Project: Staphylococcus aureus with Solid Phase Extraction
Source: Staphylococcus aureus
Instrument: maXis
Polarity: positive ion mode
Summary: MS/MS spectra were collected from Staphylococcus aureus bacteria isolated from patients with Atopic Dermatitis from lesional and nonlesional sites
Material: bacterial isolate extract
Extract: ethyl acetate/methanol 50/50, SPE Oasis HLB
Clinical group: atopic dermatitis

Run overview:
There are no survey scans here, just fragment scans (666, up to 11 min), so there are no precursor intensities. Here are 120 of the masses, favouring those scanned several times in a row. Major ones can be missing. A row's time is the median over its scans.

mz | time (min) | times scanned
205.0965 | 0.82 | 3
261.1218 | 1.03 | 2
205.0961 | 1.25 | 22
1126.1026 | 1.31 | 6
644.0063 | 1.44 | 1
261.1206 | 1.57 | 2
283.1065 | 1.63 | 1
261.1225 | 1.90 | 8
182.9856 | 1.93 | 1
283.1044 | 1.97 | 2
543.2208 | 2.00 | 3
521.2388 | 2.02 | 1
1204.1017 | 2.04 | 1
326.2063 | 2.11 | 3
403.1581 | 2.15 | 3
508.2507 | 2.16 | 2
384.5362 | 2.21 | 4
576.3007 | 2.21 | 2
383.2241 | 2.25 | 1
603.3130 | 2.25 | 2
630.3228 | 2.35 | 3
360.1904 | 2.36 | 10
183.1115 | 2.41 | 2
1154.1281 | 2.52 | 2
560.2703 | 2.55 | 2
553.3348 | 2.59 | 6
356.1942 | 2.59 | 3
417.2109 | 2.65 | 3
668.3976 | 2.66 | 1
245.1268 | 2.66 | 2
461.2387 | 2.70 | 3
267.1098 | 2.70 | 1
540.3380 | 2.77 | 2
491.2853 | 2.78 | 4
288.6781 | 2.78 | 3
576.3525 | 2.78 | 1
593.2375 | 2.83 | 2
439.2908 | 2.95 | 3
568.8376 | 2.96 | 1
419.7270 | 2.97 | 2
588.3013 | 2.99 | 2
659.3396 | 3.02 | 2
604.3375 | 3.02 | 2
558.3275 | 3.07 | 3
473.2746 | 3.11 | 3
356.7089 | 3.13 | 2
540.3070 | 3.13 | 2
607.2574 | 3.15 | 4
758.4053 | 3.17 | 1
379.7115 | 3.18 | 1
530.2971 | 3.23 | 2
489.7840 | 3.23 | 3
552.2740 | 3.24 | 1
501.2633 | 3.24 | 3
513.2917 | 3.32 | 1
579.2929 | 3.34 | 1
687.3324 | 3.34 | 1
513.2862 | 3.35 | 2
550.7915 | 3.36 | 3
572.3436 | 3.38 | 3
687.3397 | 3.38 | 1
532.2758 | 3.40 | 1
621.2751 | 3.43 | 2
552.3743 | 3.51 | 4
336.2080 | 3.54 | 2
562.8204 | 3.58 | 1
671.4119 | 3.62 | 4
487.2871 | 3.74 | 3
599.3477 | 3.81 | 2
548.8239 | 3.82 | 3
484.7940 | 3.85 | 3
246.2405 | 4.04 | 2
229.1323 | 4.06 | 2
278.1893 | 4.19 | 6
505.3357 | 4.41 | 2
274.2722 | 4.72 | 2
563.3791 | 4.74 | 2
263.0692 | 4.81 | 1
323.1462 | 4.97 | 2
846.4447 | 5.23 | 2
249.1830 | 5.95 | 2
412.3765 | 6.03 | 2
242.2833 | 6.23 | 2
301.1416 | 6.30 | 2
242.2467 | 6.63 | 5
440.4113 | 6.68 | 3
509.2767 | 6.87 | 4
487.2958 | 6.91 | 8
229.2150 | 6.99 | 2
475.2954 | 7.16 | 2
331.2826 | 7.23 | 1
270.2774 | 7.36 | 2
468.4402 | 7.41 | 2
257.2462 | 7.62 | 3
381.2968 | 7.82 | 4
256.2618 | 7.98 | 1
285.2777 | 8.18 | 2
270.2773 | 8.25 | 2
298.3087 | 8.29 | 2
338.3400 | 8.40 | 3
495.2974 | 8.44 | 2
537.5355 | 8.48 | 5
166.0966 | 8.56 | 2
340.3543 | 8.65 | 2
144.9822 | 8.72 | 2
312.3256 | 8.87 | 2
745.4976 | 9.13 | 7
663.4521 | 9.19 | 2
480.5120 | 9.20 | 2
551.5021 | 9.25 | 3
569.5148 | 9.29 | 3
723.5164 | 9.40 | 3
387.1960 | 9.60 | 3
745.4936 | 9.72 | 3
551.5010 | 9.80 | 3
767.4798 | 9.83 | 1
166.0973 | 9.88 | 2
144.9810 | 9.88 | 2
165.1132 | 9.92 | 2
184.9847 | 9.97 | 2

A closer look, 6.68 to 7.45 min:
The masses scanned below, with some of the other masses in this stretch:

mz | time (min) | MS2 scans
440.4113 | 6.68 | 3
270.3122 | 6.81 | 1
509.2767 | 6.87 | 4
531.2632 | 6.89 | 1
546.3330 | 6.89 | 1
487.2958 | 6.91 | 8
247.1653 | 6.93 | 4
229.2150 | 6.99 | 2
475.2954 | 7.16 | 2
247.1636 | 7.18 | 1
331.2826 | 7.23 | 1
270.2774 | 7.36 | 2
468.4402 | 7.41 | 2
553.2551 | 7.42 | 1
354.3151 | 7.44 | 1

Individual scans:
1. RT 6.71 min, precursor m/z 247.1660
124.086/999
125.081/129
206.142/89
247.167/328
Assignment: Fragment formulas: 125.081 C5H9N4+, 124.086 C6H10N3+. Best ion formula, uncertain: C12H19N6+. Confidence 0.74.

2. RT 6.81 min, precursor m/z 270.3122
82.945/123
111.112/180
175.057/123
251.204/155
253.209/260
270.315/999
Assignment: Best ion formula, uncertain: C18H40N+. A better scan would help confirm this.

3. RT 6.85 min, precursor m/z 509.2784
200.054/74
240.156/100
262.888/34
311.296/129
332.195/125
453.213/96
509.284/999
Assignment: Mass differences fit C4H8 to 453.213. Best ion formula, uncertain: C29H43NaO4P+. This ion alone may not settle the call.

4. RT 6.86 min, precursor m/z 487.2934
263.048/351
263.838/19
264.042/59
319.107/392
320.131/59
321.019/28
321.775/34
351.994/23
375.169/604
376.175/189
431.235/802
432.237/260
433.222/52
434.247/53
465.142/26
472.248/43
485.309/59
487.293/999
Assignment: Assigned ions: 431.235 C25H36O4P+, 375.169 C21H28O4P+, 319.107 C17H20O4P+. [M+H]+ of C29H43O4P; best candidate, uncertain: CC(C)(C)c1cc2c(c(C(C)(C)C)c1)OP(=O)(O)Oc1c(cc(C(C)(C)C)cc1C(C)(C)C)C2. Confidence 0.55.
Ranked candidates for C29H43O4P [M+H]+: CC(C)(C)c1cc2c(c(C(C)(C)C)c1)OP(=O)(O)Oc1c(cc(C(C)(C)C)cc1C(C)(C)C)C2 0.55 | COP1(=O)Oc2c(cc(C(C)(C)C)cc2C(C)(C)C)-c2cc(C(C)(C)C)cc(C(C)(C)C)c2O1 0.03 | CC(C)(C)c1cc(C(C)(C)C)c2cc1Cc1cc(c(C(C)(C)C)cc1C(C)(C)C)OP(=O)(O)O2 0.03 | not listed 0.39

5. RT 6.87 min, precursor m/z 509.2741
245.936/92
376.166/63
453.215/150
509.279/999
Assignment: Comes out with scan 4, and together they fit one molecule, C29H43O4P, as [M+H]+ there and [M+Na]+ here. That would make the ion C29H43NaO4P+.

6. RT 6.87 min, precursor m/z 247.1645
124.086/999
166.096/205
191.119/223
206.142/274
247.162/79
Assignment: Best ion formula, uncertain: C12H19N6+. A better scan would help confirm this. Confidence 0.83.

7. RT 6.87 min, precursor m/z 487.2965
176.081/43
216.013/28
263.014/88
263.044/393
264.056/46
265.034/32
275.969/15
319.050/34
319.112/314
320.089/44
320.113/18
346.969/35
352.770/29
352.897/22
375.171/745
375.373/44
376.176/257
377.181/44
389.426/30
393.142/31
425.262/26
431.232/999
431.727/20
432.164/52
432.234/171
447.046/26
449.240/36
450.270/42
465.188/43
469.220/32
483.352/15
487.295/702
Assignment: Mass differences fit C4H8 to 431.232. Assigned product ions: 431.232 C25H36O4P+, 375.171 C21H28O4P+, 263.044 C13H12O4P+. [M+H]+ of C29H43O4P; best candidate, uncertain: CC(C)(C)c1cc2c(c(C(C)(C)C)c1)OP(=O)(O)Oc1c(cc(C(C)(C)C)cc1C(C)(C)C)C2. Confidence 0.54.
Ranked candidates for C29H43O4P [M+H]+: CC(C)(C)c1cc2c(c(C(C)(C)C)c1)OP(=O)(O)Oc1c(cc(C(C)(C)C)cc1C(C)(C)C)C2 0.54 | COP1(=O)Oc2c(cc(C(C)(C)C)cc2C(C)(C)C)-c2cc(C(C)(C)C)cc(C(C)(C)C)c2O1 0.03 | CC(C)(C)c1cc(C(C)(C)C)c2cc1Cc1cc(c(C(C)(C)C)cc1C(C)(C)C)OP(=O)(O)O2 0.03 | not listed 0.40

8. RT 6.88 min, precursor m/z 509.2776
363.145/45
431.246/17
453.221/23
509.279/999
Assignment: Appears at about the same time as scan 4, and the two masses fit one molecule, C29H43O4P, as [M+H]+ there and [M+Na]+ here. The ion is then C29H43NaO4P+.

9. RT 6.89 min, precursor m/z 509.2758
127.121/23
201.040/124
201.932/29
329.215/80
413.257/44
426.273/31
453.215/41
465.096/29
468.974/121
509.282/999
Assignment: Appears at about the same time as scan 4, and the two masses fit one molecule, C29H43O4P, as [M+H]+ there and [M+Na]+ here. The ion is then C29H43NaO4P+.

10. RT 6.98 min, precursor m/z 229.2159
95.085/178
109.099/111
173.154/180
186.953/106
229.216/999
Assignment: Mass differences fit C4H8 to 173.154. Assigned ions: 173.154 C10H21O2+, 109.099 C8H13+, 95.085 C7H11+. Likely formula C14H28O2 ([M+H]+, ion C14H29O2+). Confidence 0.77.
Ranked candidates for C14H28O2 [M+H]+: Isobutyl decanoate, CCCCCCCCCC(=O)OCC(C)C 0.37 | Butyl decanoate, CCCCCCCCCC(=O)OCCCC 0.16 | not listed 0.47

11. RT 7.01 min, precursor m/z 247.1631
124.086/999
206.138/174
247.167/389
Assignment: The ion is C12H19N6+. A better scan would help confirm this. Confidence 0.92.

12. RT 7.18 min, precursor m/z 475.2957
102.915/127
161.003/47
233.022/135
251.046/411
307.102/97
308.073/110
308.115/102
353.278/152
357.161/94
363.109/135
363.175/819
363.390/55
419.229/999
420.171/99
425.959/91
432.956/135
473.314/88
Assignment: The ion is C28H44O4P+. A better scan would help confirm this.

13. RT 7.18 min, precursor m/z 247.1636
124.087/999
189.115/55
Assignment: Best ion formula, uncertain: C12H19N6+. A better scan would help confirm this. Confidence 0.85.

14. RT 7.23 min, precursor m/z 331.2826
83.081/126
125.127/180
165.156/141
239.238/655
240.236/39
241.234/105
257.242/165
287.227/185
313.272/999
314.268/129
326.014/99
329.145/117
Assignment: Mass differences fit H2O to 313.272. Probably MG 16:0, C19H38O4, as [M+H]+. Confidence 0.76.

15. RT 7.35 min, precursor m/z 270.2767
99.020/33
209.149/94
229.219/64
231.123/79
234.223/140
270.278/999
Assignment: Best ion formula, uncertain: C17H36NO+. A better scan would help confirm this.

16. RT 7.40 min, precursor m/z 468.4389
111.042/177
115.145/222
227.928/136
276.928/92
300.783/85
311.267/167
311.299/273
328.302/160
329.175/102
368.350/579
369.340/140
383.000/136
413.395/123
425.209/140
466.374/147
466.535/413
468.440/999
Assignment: Assigned product ions: 413.395 C26H53O3+, 368.350 C23H46NO2+, 111.042 C6H7O2+. Best ion formula, uncertain: C29H58NO3+.

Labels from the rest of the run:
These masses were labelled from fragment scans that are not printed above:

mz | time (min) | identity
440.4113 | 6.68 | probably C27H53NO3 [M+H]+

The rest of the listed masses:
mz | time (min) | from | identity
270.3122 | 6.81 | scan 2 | tentatively C18H40N+
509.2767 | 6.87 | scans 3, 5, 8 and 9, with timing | probably [M+Na]+ of the molecule that gives 487.2958 (C29H43O4P), usually a lab contaminant
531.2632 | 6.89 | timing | probably [M+2Na-H]+ of the molecule that gives 487.2958 (C29H43O4P), usually a lab contaminant
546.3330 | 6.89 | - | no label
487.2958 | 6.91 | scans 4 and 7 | tentatively CC(C)(C)c1cc2c(c(C(C)(C)C)c1)OP(=O)(O)Oc1c(cc(C(C)(C)C)cc1C(C)(C)C)C2, C29H43O4P [M+H]+, usually a lab contaminant
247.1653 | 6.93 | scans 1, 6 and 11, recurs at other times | tentatively C12H19N6+ (perhaps background, or a peak's tail)
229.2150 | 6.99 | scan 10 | probably C14H28O2 [M+H]+
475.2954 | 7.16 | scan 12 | probably C28H44O4P+
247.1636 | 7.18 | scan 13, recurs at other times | tentatively C12H19N6+ (perhaps background, or a peak's tail)
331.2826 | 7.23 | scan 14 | likely MG 16:0, C19H38O4 [M+H]+
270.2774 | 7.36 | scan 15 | tentatively C17H36NO+
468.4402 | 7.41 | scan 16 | tentatively C29H58NO3+
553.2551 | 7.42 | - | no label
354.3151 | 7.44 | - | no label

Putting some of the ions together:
- At 6.91 min, 3 masses probably come from one molecule, tentatively CC(C)(C)c1cc2c(c(C(C)(C)C)c1)OP(=O)(O)Oc1c(cc(C(C)(C)C)cc1C(C)(C)C)C2 (C29H43O4P), usually a lab contaminant: 487.2958 [M+H]+, 509.2767 [M+Na]+ and 531.2632 [M+2Na-H]+.